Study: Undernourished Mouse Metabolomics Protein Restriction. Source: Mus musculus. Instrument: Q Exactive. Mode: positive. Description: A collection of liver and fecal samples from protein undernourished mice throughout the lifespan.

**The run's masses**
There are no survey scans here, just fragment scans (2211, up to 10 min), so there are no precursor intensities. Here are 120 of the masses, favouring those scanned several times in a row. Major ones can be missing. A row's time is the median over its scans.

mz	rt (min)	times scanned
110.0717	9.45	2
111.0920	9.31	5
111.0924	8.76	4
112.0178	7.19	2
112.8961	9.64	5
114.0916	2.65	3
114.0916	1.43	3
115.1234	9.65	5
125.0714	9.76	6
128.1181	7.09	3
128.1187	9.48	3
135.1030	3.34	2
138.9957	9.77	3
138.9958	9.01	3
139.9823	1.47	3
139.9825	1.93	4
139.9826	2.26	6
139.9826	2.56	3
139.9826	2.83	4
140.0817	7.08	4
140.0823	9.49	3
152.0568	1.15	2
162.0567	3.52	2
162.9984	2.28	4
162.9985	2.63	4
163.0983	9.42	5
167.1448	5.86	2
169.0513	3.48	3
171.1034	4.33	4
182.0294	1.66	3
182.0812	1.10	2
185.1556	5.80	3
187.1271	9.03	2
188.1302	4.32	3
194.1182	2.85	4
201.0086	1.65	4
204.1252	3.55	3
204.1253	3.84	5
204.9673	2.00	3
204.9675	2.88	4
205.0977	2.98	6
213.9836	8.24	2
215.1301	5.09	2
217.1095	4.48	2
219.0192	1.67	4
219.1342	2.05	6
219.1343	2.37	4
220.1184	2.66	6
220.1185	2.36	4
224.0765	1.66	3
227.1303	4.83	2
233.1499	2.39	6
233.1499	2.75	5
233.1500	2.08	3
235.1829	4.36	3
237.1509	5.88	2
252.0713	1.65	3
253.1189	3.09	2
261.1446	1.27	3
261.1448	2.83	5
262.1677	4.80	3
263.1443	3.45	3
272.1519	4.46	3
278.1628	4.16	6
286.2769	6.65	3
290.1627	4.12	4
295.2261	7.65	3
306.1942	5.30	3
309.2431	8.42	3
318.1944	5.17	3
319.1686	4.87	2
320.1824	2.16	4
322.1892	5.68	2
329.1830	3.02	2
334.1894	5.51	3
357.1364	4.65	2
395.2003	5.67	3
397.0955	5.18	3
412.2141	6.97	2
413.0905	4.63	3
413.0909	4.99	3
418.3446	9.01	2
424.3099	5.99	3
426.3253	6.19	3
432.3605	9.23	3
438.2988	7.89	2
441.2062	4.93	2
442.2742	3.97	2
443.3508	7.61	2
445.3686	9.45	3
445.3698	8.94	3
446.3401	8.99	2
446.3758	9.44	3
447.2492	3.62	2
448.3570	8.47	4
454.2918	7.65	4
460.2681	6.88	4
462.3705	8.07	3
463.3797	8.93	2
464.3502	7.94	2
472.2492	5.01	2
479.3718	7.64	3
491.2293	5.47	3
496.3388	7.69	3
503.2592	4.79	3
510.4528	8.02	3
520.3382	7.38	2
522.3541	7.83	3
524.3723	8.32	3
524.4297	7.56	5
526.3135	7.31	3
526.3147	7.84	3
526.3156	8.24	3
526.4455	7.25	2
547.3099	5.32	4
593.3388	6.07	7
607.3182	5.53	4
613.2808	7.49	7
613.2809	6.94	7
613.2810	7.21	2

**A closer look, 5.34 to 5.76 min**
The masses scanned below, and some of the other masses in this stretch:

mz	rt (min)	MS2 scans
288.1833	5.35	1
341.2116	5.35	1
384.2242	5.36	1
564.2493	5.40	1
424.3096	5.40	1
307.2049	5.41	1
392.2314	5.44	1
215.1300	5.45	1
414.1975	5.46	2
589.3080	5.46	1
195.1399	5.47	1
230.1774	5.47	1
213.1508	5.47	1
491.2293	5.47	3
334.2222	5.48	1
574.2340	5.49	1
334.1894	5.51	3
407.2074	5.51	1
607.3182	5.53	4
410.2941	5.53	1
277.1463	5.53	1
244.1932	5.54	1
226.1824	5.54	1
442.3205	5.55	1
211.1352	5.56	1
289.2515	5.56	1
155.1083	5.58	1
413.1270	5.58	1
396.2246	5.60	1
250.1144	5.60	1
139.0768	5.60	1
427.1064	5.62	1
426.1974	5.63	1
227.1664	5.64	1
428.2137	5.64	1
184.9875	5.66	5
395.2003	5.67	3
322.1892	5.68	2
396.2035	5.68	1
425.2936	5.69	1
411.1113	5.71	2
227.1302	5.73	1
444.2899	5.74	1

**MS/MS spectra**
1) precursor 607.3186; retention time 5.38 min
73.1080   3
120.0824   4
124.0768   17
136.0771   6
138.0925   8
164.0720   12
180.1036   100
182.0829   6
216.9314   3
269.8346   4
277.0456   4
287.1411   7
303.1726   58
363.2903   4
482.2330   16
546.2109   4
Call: Ion C33H43N4O7+, likely [M+H]+ of C33H42N4O7; structure open. Estimated probability 0.78. Class: Tetrapyrroles and derivatives. A better scan would help confirm this.
Assigned peaks: m/z 182.0829 C9H12NO3+; m/z 180.1036 C10H14NO2+; m/z 164.0720 C9H10NO2+; m/z 138.0925 C8H12NO+; m/z 136.0771 C8H10NO+; m/z 124.0768 C7H10NO+

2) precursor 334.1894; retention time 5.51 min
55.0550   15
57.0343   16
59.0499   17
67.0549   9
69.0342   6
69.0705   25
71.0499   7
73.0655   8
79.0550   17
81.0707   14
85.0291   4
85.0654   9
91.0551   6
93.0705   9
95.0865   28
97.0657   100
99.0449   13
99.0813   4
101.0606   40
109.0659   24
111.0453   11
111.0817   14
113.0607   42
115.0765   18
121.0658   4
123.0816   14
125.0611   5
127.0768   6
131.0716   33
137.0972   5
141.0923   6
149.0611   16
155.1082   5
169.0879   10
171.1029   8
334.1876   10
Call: Ion C15H28NO7+, likely [M+NH4]+ of C15H24O7; structure open. Estimated probability 0.91.
Chance of each structure for C15H24O7 [M+NH4]+: CC1(C)OCC(C2OC(C)(C)OC2C2OC(C)(C)OC2=O)O1: 0.11; not listed: 0.89
Assigned peaks: m/z 334.1876 C15H28NO7+ (precursor); m/z 171.1029 C9H15O3+; m/z 169.0879 C9H13O3+; m/z 155.1082 C9H15O2+; m/z 149.0611 C9H9O2+; m/z 141.0923 C8H13O2+; m/z 137.0972 C9H13O+; m/z 131.0716 C6H11O3+; m/z 127.0768 C7H11O2+; m/z 125.0611 C7H9O2+; m/z 123.0816 C8H11O+; m/z 121.0658 C8H9O+; m/z 115.0765 C6H11O2+; m/z 113.0607 C6H9O2+; m/z 111.0817 C7H11O+; m/z 111.0453 C6H7O2+; m/z 109.0659 C7H9O+; m/z 101.0606 C5H9O2+; m/z 99.0813 C6H11O+; m/z 99.0449 C5H7O2+; m/z 97.0657 C6H9O+; m/z 95.0865 C7H11+; m/z 93.0705 C7H9+; m/z 91.0551 C7H7+; m/z 85.0654 C5H9O+; m/z 85.0291 C4H5O2+; m/z 81.0707 C6H9+; m/z 79.0550 C6H7+; m/z 73.0655 C4H9O+; m/z 71.0499 C4H7O+; m/z 69.0705 C5H9+; m/z 69.0342 C4H5O+; m/z 67.0549 C5H7+; m/z 59.0499 C3H7O+; m/z 57.0343 C3H5O+; m/z 55.0550 C4H7+

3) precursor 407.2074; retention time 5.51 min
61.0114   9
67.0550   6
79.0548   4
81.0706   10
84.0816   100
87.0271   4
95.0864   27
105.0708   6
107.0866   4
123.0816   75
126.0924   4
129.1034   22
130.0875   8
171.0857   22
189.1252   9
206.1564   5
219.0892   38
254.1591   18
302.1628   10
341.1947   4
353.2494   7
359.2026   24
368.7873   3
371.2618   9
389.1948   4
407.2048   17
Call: Ion C18H35N2O4S2+, likely [M+H]+ of C18H34N2O4S2; structure open. A better scan would help confirm this. Estimated probability 0.71.
Assigned peaks: m/z 407.2048 C18H35N2O4S2+ (precursor); m/z 389.1948 C18H33N2O3S2+; m/z 359.2026 C17H31N2O4S+; m/z 341.1947 C14H33N2O3S2+; m/z 302.1628 C15H28NOS2+; m/z 254.1591 C14H24NOS+; m/z 189.1252 C8H17N2O3+; m/z 171.0857 C9H15OS+; m/z 130.0875 C6H12NO2+; m/z 129.1034 C6H13N2O+; m/z 123.0816 C8H11O+; m/z 105.0708 C8H9+; m/z 95.0864 C7H11+; m/z 84.0816 C5H10N+; m/z 81.0706 C6H9+; m/z 79.0548 C6H7+; m/z 67.0550 C5H7+; m/z 61.0114 C2H5S+

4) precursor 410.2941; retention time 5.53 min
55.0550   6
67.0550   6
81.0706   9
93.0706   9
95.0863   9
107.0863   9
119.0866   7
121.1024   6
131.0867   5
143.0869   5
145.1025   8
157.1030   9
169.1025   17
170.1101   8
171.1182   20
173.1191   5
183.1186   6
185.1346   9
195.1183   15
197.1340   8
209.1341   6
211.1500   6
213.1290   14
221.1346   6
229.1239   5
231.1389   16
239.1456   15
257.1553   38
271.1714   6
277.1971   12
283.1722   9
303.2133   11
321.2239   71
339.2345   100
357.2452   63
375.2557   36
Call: Tentative composition C23H40NO5+. A better scan would help confirm this. Estimated probability 0.68.
Chance of each structure for C23H36O5 [M+NH4]+: CC(CC(=O)O)C1CCC2C3C(=O)CC4CC(O)CCC4(C)C3CC(O)C12C: 0.30; CC12CCC(O)CC1CC(=O)C1C2CC(O)C2(C)C(CCCC(=O)O)CCC12: 0.03; not listed: 0.67
Assigned peaks: m/z 375.2557 C23H35O4+; m/z 357.2452 C23H33O3+; m/z 339.2345 C23H31O2+; m/z 321.2239 C23H29O+; m/z 277.1971 C21H25+; m/z 221.1346 C17H17+; m/z 213.1290 C15H17O+; m/z 211.1500 C16H19+; m/z 209.1341 C16H17+; m/z 197.1340 C15H17+; m/z 195.1183 C15H15+; m/z 185.1346 C14H17+; m/z 183.1186 C14H15+; m/z 173.1191 C9H17O3+; m/z 171.1182 C13H15+; m/z 169.1025 C13H13+; m/z 157.1030 C12H13+; m/z 145.1025 C11H13+; m/z 143.0869 C11H11+; m/z 131.0867 C10H11+; m/z 121.1024 C9H13+; m/z 119.0866 C9H11+; m/z 107.0863 C8H11+; m/z 95.0863 C7H11+; m/z 93.0706 C7H9+; m/z 81.0706 C6H9+; m/z 67.0550 C5H7+; m/z 55.0550 C4H7+

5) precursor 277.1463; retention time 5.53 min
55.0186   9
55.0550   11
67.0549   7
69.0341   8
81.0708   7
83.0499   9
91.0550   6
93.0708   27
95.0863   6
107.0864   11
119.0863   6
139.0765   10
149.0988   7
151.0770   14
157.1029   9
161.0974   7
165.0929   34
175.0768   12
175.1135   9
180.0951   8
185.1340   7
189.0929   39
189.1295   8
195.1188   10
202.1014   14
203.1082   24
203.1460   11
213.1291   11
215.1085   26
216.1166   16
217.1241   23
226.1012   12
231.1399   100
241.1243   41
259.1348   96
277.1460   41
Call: The ion is C16H21O4+. A better scan would help confirm this. Estimated probability 0.93.
Chance of each structure: CC1=C(C)C(=O)C(CCC2(C)CCC(=O)O2)=C(C)C1=O as [M+H]+: 0.09; CC(=CCC1=C(C)C(=O)C(C)=C(C)C1=O)CCC(=O)O as [M+H]+: 0.05; Tocopheronic acid, CC1=C(C)C(=O)C(CCC(C)(O)CCC(=O)O)=C(C)C1=O as [M+H-H2O]+: 0.05; not listed: 0.81
Assigned peaks: m/z 277.1460 C16H21O4+ (precursor); m/z 259.1348 C16H19O3+; m/z 241.1243 C16H17O2+; m/z 231.1399 C15H19O2+; m/z 217.1241 C14H17O2+; m/z 215.1085 C14H15O2+; m/z 213.1291 C15H17O+; m/z 203.1082 C13H15O2+; m/z 195.1188 C15H15+; m/z 189.1295 C13H17O+; m/z 189.0929 C12H13O2+; m/z 185.1340 C14H17+; m/z 175.1135 C12H15O+; m/z 175.0768 C11H11O2+; m/z 165.0929 C10H13O2+; m/z 161.0974 C11H13O+; m/z 157.1029 C12H13+; m/z 151.0770 C9H11O2+; m/z 139.0765 C8H11O2+; m/z 119.0863 C9H11+; m/z 107.0864 C8H11+; m/z 95.0863 C7H11+; m/z 93.0708 C7H9+; m/z 91.0550 C7H7+; m/z 83.0499 C5H7O+; m/z 81.0708 C6H9+; m/z 69.0341 C4H5O+; m/z 67.0549 C5H7+; m/z 55.0550 C4H7+; m/z 55.0186 C3H3O+

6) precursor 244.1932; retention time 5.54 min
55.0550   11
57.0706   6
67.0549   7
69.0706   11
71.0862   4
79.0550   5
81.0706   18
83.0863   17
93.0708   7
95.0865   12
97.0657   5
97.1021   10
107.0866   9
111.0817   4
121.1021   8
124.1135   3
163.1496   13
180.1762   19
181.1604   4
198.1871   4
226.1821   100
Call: The ion is C13H26NO3+. Another ion of the same compound would help confirm this. Estimated probability 0.98.
Assigned peaks: m/z 226.1821 C13H24NO2+; m/z 181.1604 C12H21O+; m/z 180.1762 C12H22N+; m/z 163.1496 C12H19+; m/z 121.1021 C9H13+; m/z 111.0817 C7H11O+; m/z 107.0866 C8H11+; m/z 97.1021 C7H13+; m/z 97.0657 C6H9O+; m/z 95.0865 C7H11+; m/z 93.0708 C7H9+; m/z 83.0863 C6H11+; m/z 81.0706 C6H9+; m/z 79.0550 C6H7+; m/z 71.0862 C5H11+; m/z 69.0706 C5H9+; m/z 67.0549 C5H7+; m/z 57.0706 C4H9+; m/z 55.0550 C4H7+

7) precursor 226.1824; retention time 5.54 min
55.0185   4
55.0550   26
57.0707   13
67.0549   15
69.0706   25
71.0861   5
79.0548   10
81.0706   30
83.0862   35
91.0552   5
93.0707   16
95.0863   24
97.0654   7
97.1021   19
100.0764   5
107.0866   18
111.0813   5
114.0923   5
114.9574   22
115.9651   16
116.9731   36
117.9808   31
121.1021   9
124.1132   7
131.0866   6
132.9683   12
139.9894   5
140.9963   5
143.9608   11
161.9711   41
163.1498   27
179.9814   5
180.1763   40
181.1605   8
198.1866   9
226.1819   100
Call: The ion is C13H24NO2+. A better scan would help confirm this. Estimated probability 0.98.
Assigned peaks: m/z 226.1819 C13H24NO2+ (precursor); m/z 198.1866 C12H24NO+; m/z 181.1605 C12H21O+; m/z 180.1763 C12H22N+; m/z 163.1498 C12H19+; m/z 131.0866 C10H11+; m/z 124.1132 C8H14N+; m/z 121.1021 C9H13+; m/z 114.0923 C6H12NO+; m/z 111.0813 C7H11O+; m/z 107.0866 C8H11+; m/z 100.0764 C5H10NO+; m/z 97.1021 C7H13+; m/z 97.0654 C6H9O+; m/z 95.0863 C7H11+; m/z 93.0707 C7H9+; m/z 91.0552 C7H7+; m/z 83.0862 C6H11+; m/z 81.0706 C6H9+; m/z 79.0548 C6H7+; m/z 71.0861 C5H11+; m/z 69.0706 C5H9+; m/z 67.0549 C5H7+; m/z 57.0707 C4H9+; m/z 55.0550 C4H7+; m/z 55.0185 C3H3O+

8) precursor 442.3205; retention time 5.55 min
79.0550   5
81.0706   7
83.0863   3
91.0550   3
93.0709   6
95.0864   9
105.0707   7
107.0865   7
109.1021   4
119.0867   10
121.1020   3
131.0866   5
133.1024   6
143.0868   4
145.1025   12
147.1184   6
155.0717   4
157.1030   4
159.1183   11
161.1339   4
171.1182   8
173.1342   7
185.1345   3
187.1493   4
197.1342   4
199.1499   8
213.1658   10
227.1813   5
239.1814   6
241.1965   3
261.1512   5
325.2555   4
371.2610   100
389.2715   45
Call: Tentative composition C24H44NO6+. Another ion of the same compound would help confirm this. Estimated probability 0.85.
Assigned peaks: m/z 389.2715 C24H37O4+; m/z 371.2610 C24H35O3+; m/z 325.2555 C23H33O+; m/z 239.1814 C18H23+; m/z 227.1813 C17H23+; m/z 213.1658 C16H21+; m/z 199.1499 C15H19+; m/z 173.1342 C13H17+; m/z 171.1182 C13H15+; m/z 161.1339 C12H17+; m/z 159.1183 C12H15+; m/z 155.0717 C8H11O3+; m/z 147.1184 C11H15+; m/z 145.1025 C11H13+; m/z 133.1024 C10H13+; m/z 131.0866 C10H11+; m/z 119.0867 C9H11+; m/z 109.1021 C8H13+; m/z 107.0865 C8H11+; m/z 105.0707 C8H9+; m/z 95.0864 C7H11+; m/z 93.0709 C7H9+; m/z 81.0706 C6H9+; m/z 79.0550 C6H7+

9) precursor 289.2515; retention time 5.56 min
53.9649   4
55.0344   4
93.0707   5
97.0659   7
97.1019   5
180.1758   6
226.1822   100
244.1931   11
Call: Tentative composition C15H33N2O3+. A better scan would help confirm this. Estimated probability 0.81.
Assigned peaks: m/z 244.1931 C13H26NO3+; m/z 226.1822 C13H24NO2+; m/z 180.1758 C12H22N+; m/z 97.1019 C7H13+; m/z 97.0659 C6H9O+; m/z 93.0707 C7H9+

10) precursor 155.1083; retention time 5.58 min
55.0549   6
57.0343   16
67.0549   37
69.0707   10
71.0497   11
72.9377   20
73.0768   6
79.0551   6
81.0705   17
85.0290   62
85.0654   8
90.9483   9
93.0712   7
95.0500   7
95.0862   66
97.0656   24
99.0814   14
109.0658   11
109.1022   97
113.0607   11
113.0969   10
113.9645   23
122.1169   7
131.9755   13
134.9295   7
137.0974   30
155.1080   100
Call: Ion C9H15O2+, likely [M+H]+ of C9H14O2; structure open. A better scan would help confirm this. Estimated probability 0.78.
Chance of each structure for C9H14O2 [M+H]+: 2-ethyl-2,6-dimethyl-3H-pyran-4-one, CCC1(C)CC(=O)C=C(C)O1: 0.08; 6-methyl-2-propyl-2,3-dihydropyran-4-one, CCCC1CC(=O)C=C(C)O1: 0.03; not listed: 0.89
Assigned peaks: m/z 155.1080 C9H15O2+ (precursor); m/z 137.0974 C9H13O+; m/z 113.0969 C7H13O+; m/z 113.0607 C6H9O2+; m/z 109.1022 C8H13+; m/z 109.0658 C7H9O+; m/z 99.0814 C6H11O+; m/z 97.0656 C6H9O+; m/z 95.0862 C7H11+; m/z 95.0500 C6H7O+; m/z 93.0712 C7H9+; m/z 85.0654 C5H9O+; m/z 85.0290 C4H5O2+; m/z 81.0705 C6H9+; m/z 79.0551 C6H7+; m/z 71.0497 C4H7O+; m/z 69.0707 C5H9+; m/z 67.0549 C5H7+; m/z 57.0343 C3H5O+; m/z 55.0549 C4H7+

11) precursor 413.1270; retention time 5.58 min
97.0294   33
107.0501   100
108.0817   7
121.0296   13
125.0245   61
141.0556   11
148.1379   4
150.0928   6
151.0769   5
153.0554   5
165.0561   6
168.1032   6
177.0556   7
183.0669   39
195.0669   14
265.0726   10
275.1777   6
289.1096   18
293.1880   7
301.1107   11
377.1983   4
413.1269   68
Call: Ion C22H21O8+, likely [M+H]+ of C22H20O8; structure open. A better scan would help confirm this. Estimated probability 0.83.
Assigned peaks: m/z 413.1269 C22H21O8+ (precursor); m/z 301.1107 C17H17O5+; m/z 289.1096 C16H17O5+; m/z 265.0726 C13H13O6+; m/z 195.0669 C10H11O4+; m/z 183.0669 C9H11O4+; m/z 177.0556 C10H9O3+; m/z 165.0561 C9H9O3+; m/z 153.0554 C8H9O3+; m/z 151.0769 C9H11O2+; m/z 141.0556 C7H9O3+; m/z 125.0245 C6H5O3+; m/z 121.0296 C7H5O2+; m/z 107.0501 C7H7O+; m/z 97.0294 C5H5O2+

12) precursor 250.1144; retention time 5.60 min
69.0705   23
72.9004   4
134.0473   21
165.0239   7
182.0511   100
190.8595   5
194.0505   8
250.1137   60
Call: Ion C11H16N5S+, likely [M+H]+ of C11H15N5S; structure open. A better scan would help confirm this. Estimated probability 0.81.
Chance of each structure for C11H15N5S [M+H]+: N-(3-methylbut-2-enyl)-2-methylsulfanyl-7H-purin-6-amine, CSc1nc(NCC=C(C)C)c2[nH]cnc2n1: 0.42; not listed: 0.58
Assigned peaks: m/z 250.1137 C11H16N5S+ (precursor); m/z 194.0505 C7H8N5S+; m/z 182.0511 C6H8N5S+; m/z 165.0239 C6H5N4S+; m/z 134.0473 C5H4N5+; m/z 69.0705 C5H9+

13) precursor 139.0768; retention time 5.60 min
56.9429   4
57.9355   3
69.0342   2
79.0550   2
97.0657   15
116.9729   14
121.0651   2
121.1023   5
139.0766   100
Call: The ion is C8H11O2+. A better scan would help confirm this.

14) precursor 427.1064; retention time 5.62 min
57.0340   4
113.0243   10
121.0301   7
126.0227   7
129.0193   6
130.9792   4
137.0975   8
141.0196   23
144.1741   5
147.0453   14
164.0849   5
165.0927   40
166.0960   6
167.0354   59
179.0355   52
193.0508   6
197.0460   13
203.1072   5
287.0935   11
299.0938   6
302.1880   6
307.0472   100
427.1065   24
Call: Ion C22H19O9+, likely [M+H]+ of C22H18O9; structure open. Estimated probability 0.84.
Assigned peaks: m/z 427.1065 C22H19O9+ (precursor); m/z 307.0472 C14H11O8+; m/z 299.0938 C17H15O5+; m/z 287.0935 C16H15O5+; m/z 197.0460 C9H9O5+; m/z 193.0508 C10H9O4+; m/z 179.0355 C9H7O4+; m/z 167.0354 C8H7O4+; m/z 165.0927 C10H13O2+; m/z 147.0453 C9H7O2+; m/z 141.0196 C6H5O4+; m/z 129.0193 C5H5O4+; m/z 121.0301 C7H5O2+; m/z 113.0243 C5H5O3+

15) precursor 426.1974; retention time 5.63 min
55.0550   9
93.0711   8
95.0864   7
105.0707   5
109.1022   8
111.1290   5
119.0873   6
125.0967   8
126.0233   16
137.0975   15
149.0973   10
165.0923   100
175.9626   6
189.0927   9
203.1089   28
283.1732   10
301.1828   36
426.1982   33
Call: Ion C21H32NO6S+, likely [M+H]+ of C21H31NO6S; structure open. A better scan would help confirm this. Estimated probability 0.70.
Assigned peaks: m/z 426.1982 C21H32NO6S+ (precursor); m/z 283.1732 C16H27O2S+; m/z 165.0923 C10H13O2+; m/z 149.0973 C10H13O+; m/z 137.0975 C9H13O+; m/z 126.0233 C2H8NO3S+; m/z 125.0967 C8H13O+; m/z 109.1022 C8H13+; m/z 105.0707 C8H9+; m/z 95.0864 C7H11+; m/z 93.0711 C7H9+; m/z 55.0550 C4H7+

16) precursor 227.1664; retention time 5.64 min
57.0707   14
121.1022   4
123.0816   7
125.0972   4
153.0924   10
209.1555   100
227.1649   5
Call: The ion is C13H23O3+. A better scan would help confirm this. Estimated probability 0.94.
Assigned peaks: m/z 227.1649 C13H23O3+ (precursor); m/z 209.1555 C13H21O2+; m/z 153.0924 C9H13O2+; m/z 123.0816 C8H11O+; m/z 57.0707 C4H9+

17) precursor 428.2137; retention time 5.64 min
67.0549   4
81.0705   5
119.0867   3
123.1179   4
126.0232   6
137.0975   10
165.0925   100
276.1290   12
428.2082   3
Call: Ion C21H34NO6S+, likely [M+H]+ of C21H33NO6S; structure open. Estimated probability 0.81. Class: Benzopyrans.
Chance of each structure for C21H33NO6S [M+H]+: Cc1c(C)c2c(c(C)c1O)CCC(C)(CCCC(C)C(=O)NCCS(=O)(=O)O)O2 (in silico): 0.18; not listed: 0.82
Assigned peaks: m/z 428.2082 C21H34NO6S+ (precursor); m/z 276.1290 C12H22NO4S+; m/z 165.0925 C10H13O2+; m/z 137.0975 C9H13O+; m/z 126.0232 C2H8NO3S+; m/z 81.0705 C6H9+

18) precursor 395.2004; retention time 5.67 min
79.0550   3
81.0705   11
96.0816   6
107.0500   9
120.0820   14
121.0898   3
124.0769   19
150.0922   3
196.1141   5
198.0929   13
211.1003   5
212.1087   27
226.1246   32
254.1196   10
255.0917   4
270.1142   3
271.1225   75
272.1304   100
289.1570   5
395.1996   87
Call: Ion C23H27N2O4+, likely [M+H]+ of C23H26N2O4; structure open. A better scan would help confirm this. Estimated probability 0.71.
Assigned peaks: m/z 395.1996 C23H27N2O4+ (precursor); m/z 272.1304 C16H18NO3+; m/z 254.1196 C16H16NO2+; m/z 226.1246 C15H16NO+; m/z 212.1087 C14H14NO+; m/z 198.0929 C13H12NO+; m/z 196.1141 C14H14N+; m/z 124.0769 C7H10NO+; m/z 120.0820 C8H10N+; m/z 107.0500 C7H7O+; m/z 96.0816 C6H10N+; m/z 81.0705 C6H9+

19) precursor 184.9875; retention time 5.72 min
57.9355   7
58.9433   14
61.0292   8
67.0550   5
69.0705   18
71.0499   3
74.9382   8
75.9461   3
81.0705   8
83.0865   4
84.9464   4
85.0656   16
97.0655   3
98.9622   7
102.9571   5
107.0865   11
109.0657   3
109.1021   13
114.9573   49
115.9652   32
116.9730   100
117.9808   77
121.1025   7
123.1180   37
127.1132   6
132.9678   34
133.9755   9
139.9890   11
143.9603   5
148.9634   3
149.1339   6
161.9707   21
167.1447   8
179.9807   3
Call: Reads as inorganic or metal-containing ion. A better scan would help confirm this. Estimated probability 0.78.

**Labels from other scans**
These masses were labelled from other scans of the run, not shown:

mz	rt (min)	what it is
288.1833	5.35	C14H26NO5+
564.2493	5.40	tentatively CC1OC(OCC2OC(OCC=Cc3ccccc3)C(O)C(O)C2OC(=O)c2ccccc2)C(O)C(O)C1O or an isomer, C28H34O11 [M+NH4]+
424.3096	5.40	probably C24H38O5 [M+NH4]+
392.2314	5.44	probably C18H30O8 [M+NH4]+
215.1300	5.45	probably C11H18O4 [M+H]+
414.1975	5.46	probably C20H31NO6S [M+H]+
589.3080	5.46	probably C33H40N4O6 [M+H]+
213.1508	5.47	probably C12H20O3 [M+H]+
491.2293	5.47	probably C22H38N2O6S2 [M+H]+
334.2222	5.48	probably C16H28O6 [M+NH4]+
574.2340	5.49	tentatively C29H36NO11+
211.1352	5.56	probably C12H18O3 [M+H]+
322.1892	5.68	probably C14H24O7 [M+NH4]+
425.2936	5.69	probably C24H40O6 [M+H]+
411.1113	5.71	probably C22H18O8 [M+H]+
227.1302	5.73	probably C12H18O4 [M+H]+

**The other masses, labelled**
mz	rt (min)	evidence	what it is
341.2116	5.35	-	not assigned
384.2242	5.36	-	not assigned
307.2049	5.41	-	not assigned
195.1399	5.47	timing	probably [M+H-H2O]+ of the molecule that gives 213.1508 (C12H20O3)
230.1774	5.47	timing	probably [M+NH4]+ of the molecule that gives 213.1508 (C12H20O3)
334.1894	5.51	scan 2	probably C15H24O7 [M+NH4]+
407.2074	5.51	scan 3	probably C18H34N2O4S2 [M+H]+
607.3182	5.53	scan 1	probably C33H42N4O7 [M+H]+
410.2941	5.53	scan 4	tentatively C23H40NO5+
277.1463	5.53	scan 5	probably C16H21O4+
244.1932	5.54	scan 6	probably C13H26NO3+
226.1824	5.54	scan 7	probably C13H24NO2+
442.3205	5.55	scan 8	tentatively C24H44NO6+
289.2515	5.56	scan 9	tentatively C15H33N2O3+
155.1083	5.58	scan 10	probably C9H14O2 [M+H]+
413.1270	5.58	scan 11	probably C22H20O8 [M+H]+
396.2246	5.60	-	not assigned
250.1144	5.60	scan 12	probably C11H15N5S [M+H]+
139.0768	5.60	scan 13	probably C8H11O2+
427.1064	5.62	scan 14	probably C22H18O9 [M+H]+
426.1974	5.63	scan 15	probably C21H31NO6S [M+H]+
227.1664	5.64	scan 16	probably C13H23O3+
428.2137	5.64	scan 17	probably C21H33NO6S [M+H]+
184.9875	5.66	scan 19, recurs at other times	probably an inorganic or metal-containing ion (perhaps background, or a peak's tail)
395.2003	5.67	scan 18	probably C23H26N2O4 [M+H]+
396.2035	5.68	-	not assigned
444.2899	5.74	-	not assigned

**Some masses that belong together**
- At 5.47 min, 3 masses probably come from one molecule, C12H20O3: 213.1508 [M+H]+, 230.1774 [M+NH4]+ and 195.1399 [M+H-H2O]+.